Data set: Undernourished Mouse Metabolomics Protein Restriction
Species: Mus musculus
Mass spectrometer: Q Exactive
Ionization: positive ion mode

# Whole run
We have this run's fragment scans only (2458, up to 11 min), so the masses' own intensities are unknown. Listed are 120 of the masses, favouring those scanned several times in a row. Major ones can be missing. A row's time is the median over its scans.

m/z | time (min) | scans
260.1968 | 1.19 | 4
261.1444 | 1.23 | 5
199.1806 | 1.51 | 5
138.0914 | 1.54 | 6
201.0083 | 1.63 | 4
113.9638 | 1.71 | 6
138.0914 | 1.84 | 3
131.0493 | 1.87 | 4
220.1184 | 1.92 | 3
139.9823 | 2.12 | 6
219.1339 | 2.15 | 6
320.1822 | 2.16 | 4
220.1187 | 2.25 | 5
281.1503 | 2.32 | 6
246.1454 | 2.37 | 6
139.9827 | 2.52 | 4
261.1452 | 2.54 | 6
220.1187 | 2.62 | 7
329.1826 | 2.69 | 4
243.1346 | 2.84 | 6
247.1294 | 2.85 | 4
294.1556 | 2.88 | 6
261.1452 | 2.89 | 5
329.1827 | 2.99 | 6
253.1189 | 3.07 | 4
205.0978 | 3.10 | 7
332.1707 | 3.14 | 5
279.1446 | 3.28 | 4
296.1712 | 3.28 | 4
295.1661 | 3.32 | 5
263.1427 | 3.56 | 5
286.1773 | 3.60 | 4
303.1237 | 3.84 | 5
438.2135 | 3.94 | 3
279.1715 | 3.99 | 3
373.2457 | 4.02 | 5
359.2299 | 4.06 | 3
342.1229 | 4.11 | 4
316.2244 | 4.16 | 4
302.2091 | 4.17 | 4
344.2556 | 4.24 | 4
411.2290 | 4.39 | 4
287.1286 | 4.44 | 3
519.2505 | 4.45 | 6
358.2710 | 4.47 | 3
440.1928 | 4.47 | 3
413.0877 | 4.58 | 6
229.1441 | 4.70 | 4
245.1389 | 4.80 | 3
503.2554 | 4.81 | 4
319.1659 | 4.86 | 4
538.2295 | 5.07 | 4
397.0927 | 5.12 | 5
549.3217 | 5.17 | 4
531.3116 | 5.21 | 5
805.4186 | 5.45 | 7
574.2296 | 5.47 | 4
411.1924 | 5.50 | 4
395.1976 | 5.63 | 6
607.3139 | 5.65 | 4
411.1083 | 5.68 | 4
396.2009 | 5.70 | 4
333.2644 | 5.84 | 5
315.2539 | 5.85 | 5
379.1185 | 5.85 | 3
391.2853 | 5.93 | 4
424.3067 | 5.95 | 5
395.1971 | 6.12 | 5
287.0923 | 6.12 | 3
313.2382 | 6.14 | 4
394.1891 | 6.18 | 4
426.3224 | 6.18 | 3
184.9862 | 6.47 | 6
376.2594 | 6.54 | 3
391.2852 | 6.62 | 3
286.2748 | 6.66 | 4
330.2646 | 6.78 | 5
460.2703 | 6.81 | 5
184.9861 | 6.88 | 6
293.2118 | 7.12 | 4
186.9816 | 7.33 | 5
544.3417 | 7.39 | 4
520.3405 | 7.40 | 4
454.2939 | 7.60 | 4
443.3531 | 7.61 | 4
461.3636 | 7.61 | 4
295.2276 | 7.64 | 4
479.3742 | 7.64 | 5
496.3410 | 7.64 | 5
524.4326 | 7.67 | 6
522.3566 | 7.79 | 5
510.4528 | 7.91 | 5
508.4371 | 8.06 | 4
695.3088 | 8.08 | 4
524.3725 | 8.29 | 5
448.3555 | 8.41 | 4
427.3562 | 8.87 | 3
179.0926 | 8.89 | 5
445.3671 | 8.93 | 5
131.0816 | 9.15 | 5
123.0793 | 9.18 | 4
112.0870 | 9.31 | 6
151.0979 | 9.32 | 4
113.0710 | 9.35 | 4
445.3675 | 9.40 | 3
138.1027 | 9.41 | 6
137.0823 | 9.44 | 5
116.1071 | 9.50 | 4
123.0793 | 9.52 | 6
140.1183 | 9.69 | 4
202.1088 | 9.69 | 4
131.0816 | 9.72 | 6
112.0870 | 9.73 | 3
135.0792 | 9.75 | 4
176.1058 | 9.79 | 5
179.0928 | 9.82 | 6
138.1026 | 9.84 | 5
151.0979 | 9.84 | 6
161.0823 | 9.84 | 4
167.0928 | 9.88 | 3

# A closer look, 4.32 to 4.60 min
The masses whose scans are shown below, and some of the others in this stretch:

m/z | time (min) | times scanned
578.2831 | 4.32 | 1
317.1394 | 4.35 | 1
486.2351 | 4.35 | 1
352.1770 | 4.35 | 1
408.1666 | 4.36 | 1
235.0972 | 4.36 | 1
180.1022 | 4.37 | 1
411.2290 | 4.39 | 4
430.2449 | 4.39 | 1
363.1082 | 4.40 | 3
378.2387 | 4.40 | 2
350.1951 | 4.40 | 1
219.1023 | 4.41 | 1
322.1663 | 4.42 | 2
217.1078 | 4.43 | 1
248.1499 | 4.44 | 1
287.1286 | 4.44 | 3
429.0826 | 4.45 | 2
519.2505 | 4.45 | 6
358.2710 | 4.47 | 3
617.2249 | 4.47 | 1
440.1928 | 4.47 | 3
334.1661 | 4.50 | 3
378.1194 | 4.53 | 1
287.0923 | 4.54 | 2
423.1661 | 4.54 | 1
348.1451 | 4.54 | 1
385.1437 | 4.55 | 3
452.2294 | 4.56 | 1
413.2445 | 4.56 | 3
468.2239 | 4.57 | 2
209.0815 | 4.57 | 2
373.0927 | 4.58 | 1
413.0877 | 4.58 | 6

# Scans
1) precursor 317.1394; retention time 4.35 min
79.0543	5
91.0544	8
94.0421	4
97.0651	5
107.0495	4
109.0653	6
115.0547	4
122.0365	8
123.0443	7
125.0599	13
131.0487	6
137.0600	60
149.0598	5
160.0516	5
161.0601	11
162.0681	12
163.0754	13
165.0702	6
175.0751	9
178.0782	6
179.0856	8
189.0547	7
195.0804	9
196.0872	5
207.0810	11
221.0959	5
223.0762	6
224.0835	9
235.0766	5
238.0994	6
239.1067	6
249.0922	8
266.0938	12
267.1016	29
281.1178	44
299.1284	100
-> The ion is C18H21O5+.
Annotated peaks:
- 79.0543 = C6H7+
- 91.0544 = C7H7+
- 97.0651 = C6H9O+
- 107.0495 = C7H7O+
- 109.0653 = C7H9O+
- 115.0547 = C9H7+
- 123.0443 = C7H7O2+
- 125.0599 = C7H9O2+
- 131.0487 = C9H7O+
- 137.0600 = C8H9O2+
- 149.0598 = C9H9O2+
- 161.0601 = C10H9O2+
- 162.0681 = C10H10O2+•
- 163.0754 = C10H11O2+
- 165.0702 = C13H9+
- 175.0751 = C11H11O2+
- 179.0856 = C14H11+
- 189.0547 = C11H9O3+
- 195.0804 = C14H11O+
- 207.0810 = C15H11O+
- 221.0959 = C16H13O+
- 223.0762 = C15H11O2+
- 235.0766 = C16H11O2+
- 239.1067 = C16H15O2+ loss of C2H6O3
- 249.0922 = C17H13O2+
- 266.0938 = C17H14O3+•
- 267.1016 = C17H15O3+
- 281.1178 = C18H17O3+ loss of 2 H2O
- 299.1284 = C18H19O4+ loss of H2O

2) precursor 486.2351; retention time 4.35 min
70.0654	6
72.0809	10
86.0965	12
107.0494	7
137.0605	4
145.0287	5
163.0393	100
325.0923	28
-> Likely formula C23H32O10 ([M+NH4]+, ion C23H36NO10+).
Annotated peaks:
- 107.0494 = C7H7O+
- 137.0605 = C8H9O2+
- 145.0287 = C9H5O2+
- 163.0393 = C9H7O3+
- 325.0923 = C15H17O8+

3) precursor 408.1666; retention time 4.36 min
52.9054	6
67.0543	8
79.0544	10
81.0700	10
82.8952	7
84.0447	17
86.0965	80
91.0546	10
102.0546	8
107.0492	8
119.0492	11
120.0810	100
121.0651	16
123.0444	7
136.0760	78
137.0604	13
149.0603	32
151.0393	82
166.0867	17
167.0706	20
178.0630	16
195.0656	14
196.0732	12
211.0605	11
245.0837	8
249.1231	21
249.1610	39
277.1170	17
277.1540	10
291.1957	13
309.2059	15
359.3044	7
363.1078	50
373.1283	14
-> Ion formula probably C20H26NO8+.
Annotated peaks:
- 67.0543 = C5H7+
- 79.0544 = C6H7+
- 81.0700 = C6H9+
- 84.0447 = C4H6NO+
- 86.0965 = C5H12N+
- 91.0546 = C7H7+
- 102.0546 = C4H8NO2+
- 107.0492 = C7H7O+
- 119.0492 = C8H7O+
- 120.0810 = C8H10N+
- 121.0651 = C8H9O+
- 123.0444 = C7H7O2+
- 136.0760 = C8H10NO+
- 137.0604 = C8H9O2+
- 149.0603 = C9H9O2+
- 151.0393 = C8H7O3+
- 166.0867 = C9H12NO2+
- 167.0706 = C9H11O3+
- 178.0630 = C10H10O3+•
- 195.0656 = C10H11O4+
- 196.0732 = C10H12O4+•
- 211.0605 = C10H11O5+
- 363.1078 = C18H19O8+ loss of C2H7N
- 373.1283 = C20H21O7+ loss of H2O + NH3

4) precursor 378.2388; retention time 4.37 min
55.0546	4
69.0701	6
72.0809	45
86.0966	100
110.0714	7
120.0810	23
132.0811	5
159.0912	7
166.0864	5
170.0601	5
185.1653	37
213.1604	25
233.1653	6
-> Likely formula C20H31N3O4 ([M+H]+, ion C20H32N3O4+).
Chance of each structure for C20H31N3O4 [M+H]+:
- Ile-Val-Phe, CCC(C)C(N)C(=O)NC(C(=O)NC(Cc1ccccc1)C(=O)O)C(C)C, p=0.44
- Leu-Val-Phe, CC(C)CC(N)C(=O)NC(C(=O)NC(Cc1ccccc1)C(=O)O)C(C)C, p=0.04
- Val-Ile-Phe, CCC(C)C(NC(=O)C(N)C(C)C)C(=O)NC(Cc1ccccc1)C(=O)O, p=0.03
- other, p=0.49
Annotated peaks:
- 55.0546 = C4H7+
- 69.0701 = C5H9+
- 72.0809 = C4H10N+
- 86.0966 = C5H12N+
- 110.0714 = C5H8N3+
- 120.0810 = C8H10N+
- 132.0811 = C9H10N+
- 159.0912 = C10H11N2+
- 166.0864 = C9H12NO2+
- 170.0601 = C11H8NO+
- 185.1653 = C10H21N2O+
- 213.1604 = C11H21N2O2+
- 233.1653 = C14H21N2O+

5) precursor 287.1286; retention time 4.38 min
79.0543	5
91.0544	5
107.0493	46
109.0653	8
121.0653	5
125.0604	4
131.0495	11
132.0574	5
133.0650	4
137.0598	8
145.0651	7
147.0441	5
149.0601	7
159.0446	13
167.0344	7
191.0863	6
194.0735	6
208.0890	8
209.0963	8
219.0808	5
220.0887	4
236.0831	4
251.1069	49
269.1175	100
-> The ion is C17H19O4+.
Annotated peaks:
- 79.0543 = C6H7+
- 91.0544 = C7H7+
- 107.0493 = C7H7O+
- 109.0653 = C7H9O+
- 121.0653 = C8H9O+
- 125.0604 = C7H9O2+
- 131.0495 = C9H7O+
- 133.0650 = C9H9O+
- 137.0598 = C8H9O2+
- 145.0651 = C10H9O+
- 147.0441 = C9H7O2+
- 149.0601 = C9H9O2+
- 159.0446 = C10H7O2+
- 167.0344 = C8H7O4+
- 191.0863 = C15H11+
- 209.0963 = C15H13O+ loss of C2H6O3
- 219.0808 = C16H11O+
- 251.1069 = C17H15O2+ loss of 2 H2O
- 269.1175 = C17H17O3+ loss of H2O

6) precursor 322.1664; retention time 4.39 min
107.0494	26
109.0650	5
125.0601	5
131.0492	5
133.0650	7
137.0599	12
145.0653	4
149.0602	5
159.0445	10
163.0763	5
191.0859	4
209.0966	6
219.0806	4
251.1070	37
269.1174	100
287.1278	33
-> Likely formula C17H20O5 ([M+NH4]+, ion C17H24NO5+).
Chance of each structure for C17H20O5 [M+NH4]+:
- O=C(CCC1C(O)CC2OC(=O)CC21)COc1ccccc1, p=0.10
- other, p=0.90
Annotated peaks:
- 107.0494 = C7H7O+
- 109.0650 = C7H9O+
- 125.0601 = C7H9O2+
- 131.0492 = C9H7O+
- 133.0650 = C9H9O+
- 137.0599 = C8H9O2+
- 145.0653 = C10H9O+
- 149.0602 = C9H9O2+
- 159.0445 = C10H7O2+
- 163.0763 = C10H11O2+
- 191.0859 = C15H11+
- 209.0966 = C15H13O+
- 219.0806 = C16H11O+
- 251.1070 = C17H15O2+
- 269.1174 = C17H17O3+ loss of 2 H2O + NH3
- 287.1278 = C17H19O4+ loss of H2O + NH3

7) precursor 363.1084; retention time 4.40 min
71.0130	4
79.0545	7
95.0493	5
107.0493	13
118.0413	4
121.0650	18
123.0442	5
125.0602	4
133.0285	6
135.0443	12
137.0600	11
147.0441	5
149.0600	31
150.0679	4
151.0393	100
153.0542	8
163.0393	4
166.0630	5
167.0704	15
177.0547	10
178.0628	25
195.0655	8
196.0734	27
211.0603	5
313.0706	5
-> The ion is C18H19O8+.
Annotated peaks:
- 71.0130 = C3H3O2+
- 79.0545 = C6H7+
- 95.0493 = C6H7O+
- 107.0493 = C7H7O+
- 121.0650 = C8H9O+
- 123.0442 = C7H7O2+
- 125.0602 = C7H9O2+
- 133.0285 = C8H5O2+
- 135.0443 = C8H7O2+
- 137.0600 = C8H9O2+
- 147.0441 = C9H7O2+
- 149.0600 = C9H9O2+
- 151.0393 = C8H7O3+
- 153.0542 = C8H9O3+
- 163.0393 = C9H7O3+
- 167.0704 = C9H11O3+
- 177.0547 = C10H9O3+
- 178.0628 = C10H10O3+•
- 195.0655 = C10H11O4+
- 196.0734 = C10H12O4+•
- 211.0603 = C10H11O5+
- 313.0706 = C17H13O6+

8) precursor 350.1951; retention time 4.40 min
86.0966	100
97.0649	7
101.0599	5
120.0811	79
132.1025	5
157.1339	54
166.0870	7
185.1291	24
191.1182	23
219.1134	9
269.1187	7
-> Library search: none. No formula scored well. Fragments with one fitting formula: 166.0870 C9H12NO2+, 157.1339 C8H17N2O+, 132.1025 C6H14NO2+, 120.0811 C8H10N+, 97.0649 C6H9O+, 86.0966 C5H12N+. Often a marker: 120.0811 (phenylalanine immonium), 86.0966 (leucine or isoleucine immonium); isomers are possible.

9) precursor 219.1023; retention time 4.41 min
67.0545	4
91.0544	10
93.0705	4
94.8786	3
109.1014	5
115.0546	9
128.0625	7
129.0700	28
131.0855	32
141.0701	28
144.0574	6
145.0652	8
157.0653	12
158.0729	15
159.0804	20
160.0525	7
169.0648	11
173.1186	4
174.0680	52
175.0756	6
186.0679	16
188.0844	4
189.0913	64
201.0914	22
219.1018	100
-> The ion is C13H15O3+.
Annotated peaks:
- 67.0545 = C5H7+
- 91.0544 = C7H7+
- 93.0705 = C7H9+
- 115.0546 = C9H7+
- 128.0625 = C10H8+•
- 129.0700 = C10H9+ loss of C3H6O3
- 131.0855 = C10H11+ loss of C3H4O3
- 141.0701 = C11H9+ loss of C2H6O3
- 145.0652 = C10H9O+ loss of C3H6O2
- 157.0653 = C11H9O+ loss of C2H6O2
- 158.0729 = C11H10O+•
- 159.0804 = C11H11O+ loss of C2H4O2
- 160.0525 = C10H8O2+•
- 169.0648 = C12H9O+
- 174.0680 = C11H10O2+•
- 175.0756 = C11H11O2+ loss of C2H4O
- 186.0679 = C12H10O2+•
- 189.0913 = C12H13O2+ loss of CH2O
- 201.0914 = C13H13O2+ loss of H2O
- 219.1018 = precursor

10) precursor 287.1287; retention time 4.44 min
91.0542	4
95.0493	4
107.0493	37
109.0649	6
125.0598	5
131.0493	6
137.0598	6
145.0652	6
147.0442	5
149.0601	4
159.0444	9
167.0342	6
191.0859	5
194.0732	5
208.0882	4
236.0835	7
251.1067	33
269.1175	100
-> Appears at about the same time as scan 6, and together they fit one molecule, C17H20O5, as [M+NH4]+ there and [M+H-H2O]+ here. The ion is then C17H19O4+.
Annotated peaks:
- 91.0542 = C7H7+
- 95.0493 = C6H7O+
- 107.0493 = C7H7O+
- 109.0649 = C7H9O+
- 125.0598 = C7H9O2+
- 131.0493 = C9H7O+
- 137.0598 = C8H9O2+
- 145.0652 = C10H9O+
- 147.0442 = C9H7O2+
- 149.0601 = C9H9O2+
- 159.0444 = C10H7O2+
- 167.0342 = C8H7O4+
- 191.0859 = C15H11+
- 251.1067 = C17H15O2+ loss of 2 H2O
- 269.1175 = C17H17O3+ loss of H2O

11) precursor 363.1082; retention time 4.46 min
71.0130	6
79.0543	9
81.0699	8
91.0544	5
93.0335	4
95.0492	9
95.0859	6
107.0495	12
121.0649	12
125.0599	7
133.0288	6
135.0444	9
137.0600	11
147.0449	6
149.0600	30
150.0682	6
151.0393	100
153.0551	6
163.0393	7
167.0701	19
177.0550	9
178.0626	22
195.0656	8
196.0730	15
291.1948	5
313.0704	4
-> Likely formula C18H18O8 ([M+H]+, ion C18H19O8+).
Chance of each structure for C18H18O8 [M+H]+:
- COc1cc(C(=O)C(CO)Oc2ccc(C(=O)O)cc2OC)ccc1O (in silico), p=0.18
- other, p=0.82
Annotated peaks:
- 71.0130 = C3H3O2+
- 79.0543 = C6H7+
- 81.0699 = C6H9+
- 91.0544 = C7H7+
- 93.0335 = C6H5O+
- 95.0492 = C6H7O+
- 95.0859 = C7H11+
- 107.0495 = C7H7O+
- 121.0649 = C8H9O+
- 125.0599 = C7H9O2+
- 133.0288 = C8H5O2+
- 135.0444 = C8H7O2+
- 137.0600 = C8H9O2+
- 147.0449 = C9H7O2+
- 149.0600 = C9H9O2+
- 151.0393 = C8H7O3+
- 153.0551 = C8H9O3+
- 163.0393 = C9H7O3+
- 167.0701 = C9H11O3+
- 177.0550 = C10H9O3+
- 178.0626 = C10H10O3+•
- 195.0656 = C10H11O4+
- 196.0730 = C10H12O4+•
- 313.0704 = C17H13O6+

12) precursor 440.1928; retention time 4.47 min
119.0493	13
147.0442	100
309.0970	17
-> Ion formula probably C21H30NO9+.
Chance of each structure for C21H26O9 [M+NH4]+:
- O=C(C=Cc1ccc(O)cc1)OC1C(OC2CC=CCC2O)OC(CO)C(O)C1O, p=0.10
- other, p=0.90
Annotated peaks:
- 119.0493 = C8H7O+
- 147.0442 = C9H7O2+
- 309.0970 = C15H17O7+

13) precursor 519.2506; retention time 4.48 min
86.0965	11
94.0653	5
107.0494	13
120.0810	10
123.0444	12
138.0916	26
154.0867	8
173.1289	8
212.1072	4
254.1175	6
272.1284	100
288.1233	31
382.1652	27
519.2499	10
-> Ion formula probably C30H35N2O6+.
Annotated peaks:
- 86.0965 = C5H12N+
- 94.0653 = C6H8N+
- 107.0494 = C7H7O+
- 120.0810 = C8H10N+
- 123.0444 = C7H7O2+
- 138.0916 = C8H12NO+
- 154.0867 = C8H12NO2+
- 173.1289 = C8H17N2O2+
- 212.1072 = C14H14NO+
- 254.1175 = C16H16NO2+
- 272.1284 = C16H18NO3+
- 288.1233 = C16H18NO4+
- 382.1652 = C22H24NO5+
- 519.2499 = precursor

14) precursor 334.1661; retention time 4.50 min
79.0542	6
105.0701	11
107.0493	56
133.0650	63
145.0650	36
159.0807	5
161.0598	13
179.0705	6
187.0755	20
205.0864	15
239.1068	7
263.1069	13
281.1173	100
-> Likely formula C18H20O5 ([M+NH4]+, ion C18H24NO5+).
Annotated peaks:
- 79.0542 = C6H7+
- 105.0701 = C8H9+
- 107.0493 = C7H7O+
- 133.0650 = C9H9O+
- 145.0650 = C10H9O+
- 159.0807 = C11H11O+
- 161.0598 = C10H9O2+
- 179.0705 = C10H11O3+
- 187.0755 = C12H11O2+
- 205.0864 = C12H13O3+
- 239.1068 = C16H15O2+
- 263.1069 = C18H15O2+
- 281.1173 = C18H17O3+ loss of 2 H2O + NH3

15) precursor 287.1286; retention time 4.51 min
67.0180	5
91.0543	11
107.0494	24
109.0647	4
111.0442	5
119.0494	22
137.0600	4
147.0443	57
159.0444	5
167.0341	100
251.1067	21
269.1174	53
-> Elutes with scan 6, and the two masses fit one molecule, C17H20O5, as [M+NH4]+ there and [M+H-H2O]+ here. The ion is then C17H19O4+.
Annotated peaks:
- 67.0180 = C4H3O+
- 91.0543 = C7H7+
- 107.0494 = C7H7O+
- 109.0647 = C7H9O+
- 111.0442 = C6H7O2+
- 119.0494 = C8H7O+
- 137.0600 = C8H9O2+
- 147.0443 = C9H7O2+
- 159.0444 = C10H7O2+
- 167.0341 = C8H7O4+
- 251.1067 = C17H15O2+ loss of 2 H2O
- 269.1174 = C17H17O3+ loss of H2O

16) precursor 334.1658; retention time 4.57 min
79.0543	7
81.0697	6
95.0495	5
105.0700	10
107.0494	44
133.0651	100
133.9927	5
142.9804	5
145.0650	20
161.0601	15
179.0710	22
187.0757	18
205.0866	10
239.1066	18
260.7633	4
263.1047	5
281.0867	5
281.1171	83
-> Likely formula C18H20O5 ([M+NH4]+, ion C18H24NO5+).
Annotated peaks:
- 79.0543 = C6H7+
- 81.0697 = C6H9+
- 95.0495 = C6H7O+
- 105.0700 = C8H9+
- 107.0494 = C7H7O+
- 133.0651 = C9H9O+
- 145.0650 = C10H9O+
- 161.0601 = C10H9O2+
- 179.0710 = C10H11O3+
- 187.0757 = C12H11O2+
- 205.0866 = C12H13O3+
- 239.1066 = C16H15O2+
- 281.1171 = C18H17O3+ loss of 2 H2O + NH3

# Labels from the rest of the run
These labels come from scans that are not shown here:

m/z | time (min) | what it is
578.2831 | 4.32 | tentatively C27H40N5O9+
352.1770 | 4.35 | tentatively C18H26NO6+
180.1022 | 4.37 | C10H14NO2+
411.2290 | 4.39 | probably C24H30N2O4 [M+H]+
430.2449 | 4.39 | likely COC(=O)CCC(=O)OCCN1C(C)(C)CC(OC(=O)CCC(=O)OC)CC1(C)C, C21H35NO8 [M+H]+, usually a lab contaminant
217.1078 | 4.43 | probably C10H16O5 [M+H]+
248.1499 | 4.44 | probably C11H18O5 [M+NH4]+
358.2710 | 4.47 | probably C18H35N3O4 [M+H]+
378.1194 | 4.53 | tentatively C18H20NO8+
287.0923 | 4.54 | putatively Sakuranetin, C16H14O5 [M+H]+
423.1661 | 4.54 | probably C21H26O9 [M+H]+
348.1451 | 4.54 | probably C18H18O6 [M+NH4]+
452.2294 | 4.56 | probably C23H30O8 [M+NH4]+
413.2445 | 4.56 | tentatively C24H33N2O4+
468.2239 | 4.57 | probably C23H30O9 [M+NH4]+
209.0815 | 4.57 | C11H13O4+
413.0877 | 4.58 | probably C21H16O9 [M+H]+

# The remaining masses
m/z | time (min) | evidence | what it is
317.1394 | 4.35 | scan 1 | C18H21O5+
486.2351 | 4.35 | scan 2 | probably C23H32O10 [M+NH4]+
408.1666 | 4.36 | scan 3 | tentatively C20H26NO8+
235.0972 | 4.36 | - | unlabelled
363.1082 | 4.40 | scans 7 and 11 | probably C18H18O8 [M+H]+
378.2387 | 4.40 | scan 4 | probably C20H31N3O4 [M+H]+
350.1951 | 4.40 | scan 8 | unlabelled
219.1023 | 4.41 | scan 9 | C13H15O3+
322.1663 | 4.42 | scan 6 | probably C17H20O5 [M+NH4]+
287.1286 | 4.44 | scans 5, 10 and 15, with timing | probably [M+H-H2O]+ of the molecule that gives 322.1663 (C17H20O5)
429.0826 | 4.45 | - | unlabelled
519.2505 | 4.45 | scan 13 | tentatively C30H35N2O6+
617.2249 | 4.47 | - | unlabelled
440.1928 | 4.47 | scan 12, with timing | probably [M+NH4]+ of the molecule that gives 423.1661 (C21H26O9)
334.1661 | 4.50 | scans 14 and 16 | probably C18H20O5 [M+NH4]+
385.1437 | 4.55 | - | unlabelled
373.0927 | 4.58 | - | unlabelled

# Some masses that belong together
- At 4.42 min, 2 masses probably come from one molecule, C17H20O5: 322.1663 [M+NH4]+ and 287.1286 [M+H-H2O]+.
- At 4.54 min, 2 masses probably come from one molecule, C21H26O9: 423.1661 [M+H]+ and 440.1928 [M+NH4]+.